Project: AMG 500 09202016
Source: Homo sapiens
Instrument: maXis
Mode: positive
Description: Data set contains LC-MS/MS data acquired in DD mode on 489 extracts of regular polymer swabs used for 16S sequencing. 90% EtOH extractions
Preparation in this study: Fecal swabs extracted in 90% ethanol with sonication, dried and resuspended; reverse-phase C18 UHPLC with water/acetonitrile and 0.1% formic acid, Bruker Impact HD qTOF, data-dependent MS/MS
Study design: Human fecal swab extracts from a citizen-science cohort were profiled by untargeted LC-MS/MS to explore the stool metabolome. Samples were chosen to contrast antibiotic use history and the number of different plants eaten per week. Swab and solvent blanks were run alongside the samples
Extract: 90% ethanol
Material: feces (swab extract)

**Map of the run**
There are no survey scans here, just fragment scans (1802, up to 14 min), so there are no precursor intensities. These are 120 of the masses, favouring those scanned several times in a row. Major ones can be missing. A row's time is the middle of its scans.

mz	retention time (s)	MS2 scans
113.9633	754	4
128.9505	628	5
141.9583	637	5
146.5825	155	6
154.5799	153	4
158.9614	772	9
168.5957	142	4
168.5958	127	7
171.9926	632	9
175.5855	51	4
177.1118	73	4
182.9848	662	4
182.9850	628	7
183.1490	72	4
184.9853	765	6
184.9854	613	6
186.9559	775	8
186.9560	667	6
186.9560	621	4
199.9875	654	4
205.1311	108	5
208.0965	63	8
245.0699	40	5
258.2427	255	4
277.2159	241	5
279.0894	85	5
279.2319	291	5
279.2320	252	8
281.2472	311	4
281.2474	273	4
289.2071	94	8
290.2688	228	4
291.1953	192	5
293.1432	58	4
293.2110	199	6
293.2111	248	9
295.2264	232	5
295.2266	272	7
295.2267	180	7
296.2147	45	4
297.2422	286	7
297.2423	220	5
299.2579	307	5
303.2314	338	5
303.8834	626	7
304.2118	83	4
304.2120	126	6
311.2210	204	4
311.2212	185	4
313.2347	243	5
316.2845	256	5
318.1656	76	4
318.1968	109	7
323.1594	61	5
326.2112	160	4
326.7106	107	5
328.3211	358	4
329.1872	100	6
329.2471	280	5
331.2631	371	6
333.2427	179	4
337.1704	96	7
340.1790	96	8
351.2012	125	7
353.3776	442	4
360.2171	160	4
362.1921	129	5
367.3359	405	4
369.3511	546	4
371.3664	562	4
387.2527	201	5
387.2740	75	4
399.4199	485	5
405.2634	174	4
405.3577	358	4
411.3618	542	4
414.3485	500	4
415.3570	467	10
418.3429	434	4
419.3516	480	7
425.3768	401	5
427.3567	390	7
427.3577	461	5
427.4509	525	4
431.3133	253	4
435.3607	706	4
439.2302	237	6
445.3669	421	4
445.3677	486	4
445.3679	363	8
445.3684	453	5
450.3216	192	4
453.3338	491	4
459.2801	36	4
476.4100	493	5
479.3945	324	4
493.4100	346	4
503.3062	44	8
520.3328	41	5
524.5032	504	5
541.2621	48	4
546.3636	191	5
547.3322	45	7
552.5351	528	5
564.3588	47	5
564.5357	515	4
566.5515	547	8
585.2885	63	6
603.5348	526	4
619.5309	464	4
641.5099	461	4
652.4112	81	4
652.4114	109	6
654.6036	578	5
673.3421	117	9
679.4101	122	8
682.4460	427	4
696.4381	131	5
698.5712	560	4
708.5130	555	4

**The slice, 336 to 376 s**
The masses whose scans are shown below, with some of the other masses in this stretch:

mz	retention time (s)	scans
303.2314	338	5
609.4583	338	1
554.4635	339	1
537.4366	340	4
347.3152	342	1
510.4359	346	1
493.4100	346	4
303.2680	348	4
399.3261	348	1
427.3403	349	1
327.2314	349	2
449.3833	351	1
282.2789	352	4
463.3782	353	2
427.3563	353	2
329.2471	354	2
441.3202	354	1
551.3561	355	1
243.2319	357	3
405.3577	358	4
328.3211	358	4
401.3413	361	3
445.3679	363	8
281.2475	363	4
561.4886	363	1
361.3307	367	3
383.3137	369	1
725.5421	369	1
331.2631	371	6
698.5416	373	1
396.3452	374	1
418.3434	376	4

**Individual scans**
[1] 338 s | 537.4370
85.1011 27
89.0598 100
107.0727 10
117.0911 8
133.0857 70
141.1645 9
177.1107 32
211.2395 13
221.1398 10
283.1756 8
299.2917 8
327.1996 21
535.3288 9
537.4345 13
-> Ion C29H61O8+, likely [M+H]+ of C29H60O8; structure open. Confidence 0.98. Likely class: Organooxygen compounds.
Ranked candidates for C29H60O8 [M+H]+: CCCCCCCCCCCCCCCOCCOCCOCCOCCOCCOCCOCCO, p=37%; CC(C)CCCC(C)CCCC(C)CCOCCOCCOCCOCCOCCOCCOCCO, p=3%; something else, p=60%
Assigned peaks: 537.4345: C29H61O8+ (precursor); 327.1996: C14H31O8+; 283.1756: C12H27O7+; 141.1645: C10H21+; 117.0911: C6H13O2+; 85.1011: C6H13+

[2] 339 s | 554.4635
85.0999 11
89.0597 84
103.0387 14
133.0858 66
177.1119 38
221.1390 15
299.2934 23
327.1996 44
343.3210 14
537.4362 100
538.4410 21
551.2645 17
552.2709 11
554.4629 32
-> Comes out with scan 1, and the two masses fit one molecule, C29H60O8, as [M+H]+ there and [M+NH4]+ here. [M+NH4]+ of C29H60O8; a weak lead is CCCCCCCCCCCCCCCOCCOCCOCCOCCOCCOCCOCCO or something close to it. Confidence 0.63. Likely class: Organooxygen compounds.
Assigned peaks: 554.4629: C29H64NO8+ (precursor); 537.4362: C29H61O8+ loss of NH3; 327.1996: C14H31O8+; 299.2934: C19H39O2+; 103.0387: C4H7O3+

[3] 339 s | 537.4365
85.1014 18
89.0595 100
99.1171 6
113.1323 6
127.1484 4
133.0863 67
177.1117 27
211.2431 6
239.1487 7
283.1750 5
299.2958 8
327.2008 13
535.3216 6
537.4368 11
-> Appears at about the same time as scan 2, and together they fit one molecule, C29H60O8, as [M+NH4]+ there and [M+H]+ here. That would make the ion C29H61O8+.
Ranked candidates for C29H60O8 [M+H]+: CCCCCCCCCCCCCCCOCCOCCOCCOCCOCCOCCOCCO, p=37%; CC(C)CCCC(C)CCCC(C)CCOCCOCCOCCOCCOCCOCCOCCO, p=3%; something else, p=60%
Assigned peaks: 537.4368: C29H61O8+ (precursor); 327.2008: C14H31O8+; 283.1750: C12H27O7+; 239.1487: C10H23O6+; 127.1484: C9H19+; 113.1323: C8H17+; 99.1171: C7H15+; 85.1014: C6H13+

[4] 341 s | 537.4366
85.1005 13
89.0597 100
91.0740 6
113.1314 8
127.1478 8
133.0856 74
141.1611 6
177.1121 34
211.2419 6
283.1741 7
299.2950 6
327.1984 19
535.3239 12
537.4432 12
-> Comes out with scan 2, and the two masses fit one molecule, C29H60O8, as [M+NH4]+ there and [M+H]+ here. So this ion is probably C29H61O8+.
Ranked candidates for C29H60O8 [M+H]+: CCCCCCCCCCCCCCCOCCOCCOCCOCCOCCOCCOCCO, p=37%; CC(C)CCCC(C)CCCC(C)CCOCCOCCOCCOCCOCCOCCOCCO, p=3%; something else, p=60%
Assigned peaks: 299.2950: C19H39O2+; 283.1741: C12H27O7+; 211.2419: C15H31+; 127.1478: C9H19+; 113.1314: C8H17+; 85.1005: C6H13+

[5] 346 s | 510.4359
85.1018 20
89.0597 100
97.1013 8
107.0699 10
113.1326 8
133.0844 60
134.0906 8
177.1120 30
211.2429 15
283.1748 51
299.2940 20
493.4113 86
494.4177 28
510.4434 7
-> Ion C27H60NO7+, likely [M+NH4]+ of C27H56O7; structure open. Confidence 0.96. Likely class: Organooxygen compounds.
Ranked candidates for C27H56O7 [M+NH4]+: CCCCCCCCCCCCCCCOCCOCCOCCOCCOCCOCCO, p=50%; something else, p=50%
Assigned peaks: 283.1748: C12H27O7+; 113.1326: C8H17+; 107.0699: C4H11O3+; 97.1013: C7H13+; 85.1018: C6H13+

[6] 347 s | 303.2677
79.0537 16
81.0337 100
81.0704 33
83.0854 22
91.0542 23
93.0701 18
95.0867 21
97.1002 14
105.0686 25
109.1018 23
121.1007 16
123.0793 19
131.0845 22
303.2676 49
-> Ion formula C21H35O+; adduct and structure open. Confidence 1.00.
Ranked candidates for C21H34O [M+H]+: 2-[(8Z,11Z)-heptadeca-8,11-dienyl]furan, CCCCCC=CCC=CCCCCCCCc1ccco1, p=11%; something else, p=89%
Assigned peaks: 303.2676: C21H35O+ (precursor); 131.0845: C10H11+ loss of C11H24O; 123.0793: C8H11O+ loss of C13H24; 121.1007: C9H13+ loss of C12H22O; 109.1018: C8H13+ loss of C13H22O; 97.1002: C7H13+; 93.0701: C7H9+; 91.0542: C7H7+; 83.0854: C6H11+; 81.0704: C6H9+; 81.0337: C5H5O+; 79.0537: C6H7+

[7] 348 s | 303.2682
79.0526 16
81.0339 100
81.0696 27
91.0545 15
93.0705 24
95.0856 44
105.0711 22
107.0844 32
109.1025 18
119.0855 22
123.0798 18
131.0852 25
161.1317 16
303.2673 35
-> Ion formula C21H35O+; adduct and structure open. Confidence 1.00.
Ranked candidates for C21H34O [M+H]+: 2-[(8Z,11Z)-heptadeca-8,11-dienyl]furan, CCCCCC=CCC=CCCCCCCCc1ccco1, p=11%; something else, p=89%
Assigned peaks: 303.2673: C21H35O+ (precursor); 161.1317: C12H17+ loss of C9H18O; 131.0852: C10H11+ loss of C11H24O; 123.0798: C8H11O+ loss of C13H24; 119.0855: C9H11+ loss of C12H24O; 107.0844: C8H11+ loss of C13H24O; 95.0856: C7H11+; 93.0705: C7H9+; 91.0545: C7H7+; 81.0696: C6H9+; 81.0339: C5H5O+

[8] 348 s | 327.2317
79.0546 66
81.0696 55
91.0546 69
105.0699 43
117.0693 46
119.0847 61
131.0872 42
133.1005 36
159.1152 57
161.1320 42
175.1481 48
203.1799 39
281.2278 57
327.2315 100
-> Ion formula C22H31O2+; adduct and structure open. Confidence 0.99.
Assigned peaks: 327.2315: C22H31O2+ (precursor); 203.1799: C15H23+ loss of C7H8O2; 175.1481: C13H19+ loss of C9H12O2; 161.1320: C12H17+ loss of C10H14O2; 133.1005: C10H13+ loss of C12H18O2; 119.0847: C9H11+; 117.0693: C9H9+; 105.0699: C8H9+; 91.0546: C7H7+; 81.0696: C6H9+; 79.0546: C6H7+

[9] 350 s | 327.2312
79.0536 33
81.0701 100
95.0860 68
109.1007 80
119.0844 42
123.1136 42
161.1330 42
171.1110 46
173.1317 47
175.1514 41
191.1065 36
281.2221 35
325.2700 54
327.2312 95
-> Ion formula C22H31O2+; adduct and structure open.

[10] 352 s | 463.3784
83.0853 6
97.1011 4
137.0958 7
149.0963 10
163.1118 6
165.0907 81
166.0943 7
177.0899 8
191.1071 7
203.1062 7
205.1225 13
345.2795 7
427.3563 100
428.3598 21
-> [M+H]+ of C29H50O4; a weak lead is Cc1c(C)c2c(c(C)c1O)CCC(C)(CCCC(C)CCCC(C)(O)CCCC(C)(C)O)O2 or something close to it. Confidence 0.51. Likely class: Prenol lipids.
Ranked candidates for C29H50O4 [M+H]+: Cc1c(C)c2c(c(C)c1O)CCC(C)(CCCC(C)CCCC(C)(O)CCCC(C)(C)O)O2, p=37%; CC1=C(C)C(=O)C(CCC(C)(O)CCCC(C)CCCC(C)CCCC(C)(C)O)=C(C)C1=O, p=10%; Cc1c(C)c2c(c(C)c1O)CCC(C)(CCCC(C)CC(O)CC(C)CCCC(C)(C)O)O2, p=9%; Cc1c(C)c2c(c(C)c1O)CC(O)C(C)(CCCC(C)CCCC(C)CCCC(C)CO)O2 (in silico), p=4%; something else, p=40%
Assigned peaks: 427.3563: C29H47O2+ loss of 2 H2O; 205.1225: C13H17O2+; 203.1062: C13H15O2+; 191.1071: C12H15O2+; 177.0899: C11H13O2+; 165.0907: C10H13O2+; 163.1118: C11H15O+; 149.0963: C10H13O+; 137.0958: C9H13O+; 97.1011: C7H13+; 83.0853: C6H11+

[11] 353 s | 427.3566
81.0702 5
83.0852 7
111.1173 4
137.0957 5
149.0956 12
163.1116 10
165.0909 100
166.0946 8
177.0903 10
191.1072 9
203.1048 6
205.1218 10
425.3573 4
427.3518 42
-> Elutes with scan 10, and the two masses fit one molecule, C29H50O4, as [M+H]+ there and [M+H-2H2O]+ here. The ion is then C29H47O2+.
Assigned peaks: 427.3518: C29H47O2+ (precursor); 205.1218: C13H17O2+; 191.1072: C12H15O2+; 177.0903: C11H13O2+; 165.0909: C10H13O2+; 163.1116: C11H15O+; 149.0956: C10H13O+; 137.0957: C9H13O+; 111.1173: C8H15+; 83.0852: C6H11+; 81.0702: C6H9+

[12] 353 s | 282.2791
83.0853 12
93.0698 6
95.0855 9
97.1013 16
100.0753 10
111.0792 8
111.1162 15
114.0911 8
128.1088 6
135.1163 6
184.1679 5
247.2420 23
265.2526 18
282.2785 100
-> A weak lead: FA 18:1 amide, C18H35NO, [M+H]+. Confidence 0.51.
Assigned peaks: 282.2785: C18H36NO+ (precursor); 265.2526: C18H33O+ loss of NH3; 247.2420: C18H31+ loss of H2O + NH3; 135.1163: C10H15+; 114.0911: C6H12NO+ loss of C12H24; 111.1162: C8H15+ loss of C10H21NO; 100.0753: C5H10NO+ loss of C13H26; 97.1013: C7H13+ loss of C11H23NO; 95.0855: C7H11+ loss of C11H25NO; 93.0698: C7H9+; 83.0853: C6H11+ loss of C12H25NO

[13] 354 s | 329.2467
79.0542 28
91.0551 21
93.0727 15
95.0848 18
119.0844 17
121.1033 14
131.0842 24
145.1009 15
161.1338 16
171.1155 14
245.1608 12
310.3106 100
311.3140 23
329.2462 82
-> Ion formula C22H33O2+; adduct and structure open.

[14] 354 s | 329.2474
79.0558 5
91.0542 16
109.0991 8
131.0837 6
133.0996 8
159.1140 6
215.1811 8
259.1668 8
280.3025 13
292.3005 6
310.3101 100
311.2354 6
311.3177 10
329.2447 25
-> Best ion formula, uncertain: C22H33O2+. Some main peaks are unassigned, so the spectrum may be mixed.

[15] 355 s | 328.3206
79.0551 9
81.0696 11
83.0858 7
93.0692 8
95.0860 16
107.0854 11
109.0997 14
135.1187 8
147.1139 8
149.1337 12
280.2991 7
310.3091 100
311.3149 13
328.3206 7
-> Ion formula C20H42NO2+; adduct and structure open. Confidence 1.00.
Assigned peaks: 328.3206: C20H42NO2+ (precursor); 310.3091: C20H40NO+ loss of H2O; 280.2991: C19H38N+ loss of CH4O2; 107.0854: C8H11+; 95.0860: C7H11+; 93.0692: C7H9+; 83.0858: C6H11+; 81.0696: C6H9+

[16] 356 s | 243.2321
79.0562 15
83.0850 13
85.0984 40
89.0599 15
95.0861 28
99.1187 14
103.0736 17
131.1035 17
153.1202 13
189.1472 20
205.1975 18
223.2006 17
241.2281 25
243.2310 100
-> Ion C15H31O2+, likely [M+H]+ of C15H30O2; structure open.

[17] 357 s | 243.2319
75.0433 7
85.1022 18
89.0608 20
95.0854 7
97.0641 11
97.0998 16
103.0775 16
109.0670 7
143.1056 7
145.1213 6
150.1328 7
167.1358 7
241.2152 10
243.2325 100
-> Ion formula C15H31O2+; adduct and structure open.

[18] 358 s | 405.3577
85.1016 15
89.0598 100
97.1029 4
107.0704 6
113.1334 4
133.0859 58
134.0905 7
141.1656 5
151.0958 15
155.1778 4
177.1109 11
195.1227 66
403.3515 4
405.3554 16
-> Ion C23H49O5+, likely [M+H]+ of C23H48O5; structure open. Confidence 0.92.
Assigned peaks: 195.1227: C8H19O5+; 151.0958: C6H15O4+; 107.0704: C4H11O3+; 85.1016: C6H13+

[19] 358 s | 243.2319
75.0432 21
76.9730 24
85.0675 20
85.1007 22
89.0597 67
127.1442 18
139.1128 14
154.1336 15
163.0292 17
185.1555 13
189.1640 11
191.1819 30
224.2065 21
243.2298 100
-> Ion C15H31O2+, likely [M+H]+ of C15H30O2; structure open.

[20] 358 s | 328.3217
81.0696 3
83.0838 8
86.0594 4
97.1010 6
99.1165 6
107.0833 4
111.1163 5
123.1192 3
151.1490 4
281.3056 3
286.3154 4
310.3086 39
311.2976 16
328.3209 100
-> Ion formula C20H42NO2+; adduct and structure open.

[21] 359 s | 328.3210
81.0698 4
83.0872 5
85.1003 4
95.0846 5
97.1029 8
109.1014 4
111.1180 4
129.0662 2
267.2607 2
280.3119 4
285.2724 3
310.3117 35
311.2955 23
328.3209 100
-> Ion formula C20H42NO2+; adduct and structure open.

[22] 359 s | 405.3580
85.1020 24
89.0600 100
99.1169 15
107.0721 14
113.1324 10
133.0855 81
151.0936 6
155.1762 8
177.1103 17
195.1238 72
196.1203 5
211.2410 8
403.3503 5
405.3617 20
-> [M+H]+ of C23H48O5; a weak lead is 2-[2-[2-(2-pentadecoxyethoxy)ethoxy]ethoxy]ethanol, CCCCCCCCCCCCCCCOCCOCCOCCOCCO or something close to it. Confidence 0.60. Likely class: Organooxygen compounds. This scan alone may not settle the call.
Assigned peaks: 211.2410: C15H31+ loss of C8H18O5; 113.1324: C8H17+; 99.1169: C7H15+; 85.1020: C6H13+

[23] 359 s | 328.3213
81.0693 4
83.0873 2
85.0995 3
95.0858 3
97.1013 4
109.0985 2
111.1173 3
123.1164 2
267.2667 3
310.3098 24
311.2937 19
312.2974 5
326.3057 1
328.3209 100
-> [M+H]+ of C20H41NO2; a weak lead is NAE 18:0, CCCCCCCCCCCCCCCCCC(=O)NCCO or something close to it. Confidence 0.57. Likely class: Organonitrogen compounds.
Assigned peaks: 328.3209: C20H42NO2+ (precursor); 311.2937: C20H39O2+ loss of NH3; 310.3098: C20H40NO+ loss of H2O; 123.1164: C9H15+; 111.1173: C8H15+; 97.1013: C7H13+; 95.0858: C7H11+; 81.0693: C6H9+

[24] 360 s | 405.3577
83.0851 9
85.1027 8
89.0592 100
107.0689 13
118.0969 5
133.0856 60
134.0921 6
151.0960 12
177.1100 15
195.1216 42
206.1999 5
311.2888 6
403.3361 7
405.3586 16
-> [M+H]+ of C23H48O5; a weak lead is 2-[2-[2-(2-pentadecoxyethoxy)ethoxy]ethoxy]ethanol, CCCCCCCCCCCCCCCOCCOCCOCCOCCO or something close to it. Confidence 0.66. Likely class: Organooxygen compounds.
Assigned peaks: 405.3586: C23H49O5+ (precursor); 195.1216: C8H19O5+; 151.0960: C6H15O4+; 83.0851: C6H11+

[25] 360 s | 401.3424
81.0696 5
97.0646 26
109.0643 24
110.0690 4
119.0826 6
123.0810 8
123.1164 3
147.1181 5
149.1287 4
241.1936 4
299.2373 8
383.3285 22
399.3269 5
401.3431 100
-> Ion formula C27H45O2+; adduct and structure open. This scan alone may not settle the call. Confidence 0.92.
Ranked candidates for C27H44O2 [M+H]+: CCC(CCC(C)(C)O)C1CCC2C3CCC4=CC(=O)CCC4(C)C3CCC12C, p=4%; COC(CCCC(C)C)C1CCC2C3CCC4=CC(=O)CCC4(C)C3CCC12C, p=3%; 7-alpha-hydroxy-4-cholesten-3-one, CC(C)CCCC(C)C1CCC2C3C(O)CC4=CC(=O)CCC4(C)C3CCC12C, p=3%; CC(C)CCCC(C)C1(O)CCC2C3CCC4=CC(=O)CCC4(C)C3CCC21C, p=3%; something else, p=87%
Assigned peaks: 401.3431: C27H45O2+ (precursor); 299.2373: C21H31O+ loss of C6H14O; 123.1164: C9H15+; 123.0810: C8H11O+; 109.0643: C7H9O+; 97.0646: C6H9O+; 81.0696: C6H9+

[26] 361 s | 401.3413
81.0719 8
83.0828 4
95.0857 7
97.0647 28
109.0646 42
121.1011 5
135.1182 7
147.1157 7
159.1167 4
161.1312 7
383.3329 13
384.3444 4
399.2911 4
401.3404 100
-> Ion C27H45O2+, likely [M+H]+ of C27H44O2; structure open. Confidence 0.90.
Ranked candidates for C27H44O2 [M+H]+: 7-alpha-hydroxy-4-cholesten-3-one, CC(C)CCCC(C)C1CCC2C3C(O)CC4=CC(=O)CCC4(C)C3CCC12C, p=10%; CC(C)CC(O)CC(C)C1CCC2C3CCC4=CC(=O)CCC4(C)C3CCC12C, p=9%; CCC(CCC(C)(C)O)C1CCC2C3CCC4=CC(=O)CCC4(C)C3CCC12C, p=9%; CC(C)CCC(O)C(C)C1CCC2C3CCC4=CC(=O)CCC4(C)C3CCC12C, p=6%; something else, p=66%
Assigned peaks: 401.3404: C27H45O2+ (precursor); 161.1312: C12H17+; 159.1167: C12H15+; 147.1157: C11H15+; 121.1011: C9H13+; 109.0646: C7H9O+; 97.0647: C6H9O+; 95.0857: C7H11+

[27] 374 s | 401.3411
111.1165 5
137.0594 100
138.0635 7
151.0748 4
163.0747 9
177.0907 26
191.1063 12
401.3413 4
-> Ion formula C27H45O2+; adduct and structure open. Confidence 0.99. Likely class: Prenol lipids.
Assigned peaks: 401.3413: C27H45O2+ (precursor); 191.1063: C12H15O2+; 177.0907: C11H13O2+; 163.0747: C10H11O2+; 151.0748: C9H11O2+; 137.0594: C8H9O2+; 111.1165: C8H15+

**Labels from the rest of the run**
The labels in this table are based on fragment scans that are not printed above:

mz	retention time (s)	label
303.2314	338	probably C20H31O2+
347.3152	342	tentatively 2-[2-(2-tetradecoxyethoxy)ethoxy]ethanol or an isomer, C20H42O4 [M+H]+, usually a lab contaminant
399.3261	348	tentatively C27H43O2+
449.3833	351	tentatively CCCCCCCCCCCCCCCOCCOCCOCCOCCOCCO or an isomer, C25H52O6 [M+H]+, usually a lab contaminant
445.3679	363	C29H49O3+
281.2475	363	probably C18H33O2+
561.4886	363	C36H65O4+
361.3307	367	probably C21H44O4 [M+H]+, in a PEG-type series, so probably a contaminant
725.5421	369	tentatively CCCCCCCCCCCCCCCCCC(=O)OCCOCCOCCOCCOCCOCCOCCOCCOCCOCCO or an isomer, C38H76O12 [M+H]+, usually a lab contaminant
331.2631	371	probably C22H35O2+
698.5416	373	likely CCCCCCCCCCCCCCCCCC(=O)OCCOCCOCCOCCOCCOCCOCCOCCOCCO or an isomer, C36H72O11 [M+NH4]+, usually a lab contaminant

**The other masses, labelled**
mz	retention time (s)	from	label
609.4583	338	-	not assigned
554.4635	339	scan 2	tentatively CCCCCCCCCCCCCCCOCCOCCOCCOCCOCCOCCOCCO or an isomer, C29H60O8 [M+NH4]+, usually a lab contaminant
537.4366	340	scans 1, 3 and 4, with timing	probably [M+H]+ of the molecule that gives 554.4635 (tentatively CCCCCCCCCCCCCCCOCCOCCOCCOCCOCCOCCOCCO or an isomer), usually a lab contaminant
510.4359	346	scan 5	probably C27H56O7 [M+NH4]+
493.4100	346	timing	probably [M+H]+ of the molecule that gives 510.4359 (C27H56O7)
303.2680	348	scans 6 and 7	C21H35O+
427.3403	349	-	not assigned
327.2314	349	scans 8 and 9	C22H31O2+
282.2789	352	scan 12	tentatively FA 18:1 amide, C18H35NO [M+H]+, usually a lab contaminant
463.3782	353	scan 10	tentatively Cc1c(C)c2c(c(C)c1O)CCC(C)(CCCC(C)CCCC(C)(O)CCCC(C)(C)O)O2 or an isomer, C29H50O4 [M+H]+
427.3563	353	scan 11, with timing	probably [M+H-2H2O]+ of the molecule that gives 463.3782 (C29H50O4)
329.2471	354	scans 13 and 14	probably C22H33O2+
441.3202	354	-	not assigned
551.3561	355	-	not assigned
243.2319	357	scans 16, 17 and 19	probably C15H30O2 [M+H]+
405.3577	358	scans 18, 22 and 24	tentatively 2-[2-[2-(2-pentadecoxyethoxy)ethoxy]ethoxy]ethanol or an isomer, C23H48O5 [M+H]+, usually a lab contaminant
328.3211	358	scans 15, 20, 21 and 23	tentatively NAE 18:0 or an isomer, C20H41NO2 [M+H]+
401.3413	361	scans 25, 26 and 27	probably C27H44O2 [M+H]+
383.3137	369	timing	probably [M+Na]+ of the molecule that gives 361.3307 (C21H44O4), in a PEG-type series, so probably a contaminant
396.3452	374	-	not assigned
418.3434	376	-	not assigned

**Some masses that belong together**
- At 339 s, 2 masses probably come from one molecule, tentatively CCCCCCCCCCCCCCCOCCOCCOCCOCCOCCOCCOCCO or an isomer (C29H60O8), usually a lab contaminant: 554.4635 [M+NH4]+ and 537.4366 [M+H]+.
- At 346 s, 2 masses probably come from one molecule, C27H56O7: 510.4359 [M+NH4]+ and 493.4100 [M+H]+.
- At 353 s, 2 masses probably come from one molecule, tentatively Cc1c(C)c2c(c(C)c1O)CCC(C)(CCCC(C)CCCC(C)(O)CCCC(C)(C)O)O2 or an isomer (C29H50O4): 463.3782 [M+H]+ and 427.3563 [M+H-2H2O]+.
- At 367 s, 2 masses probably come from one molecule, C21H44O4, in a PEG-type series, so probably a contaminant: 361.3307 [M+H]+ and 383.3137 [M+Na]+.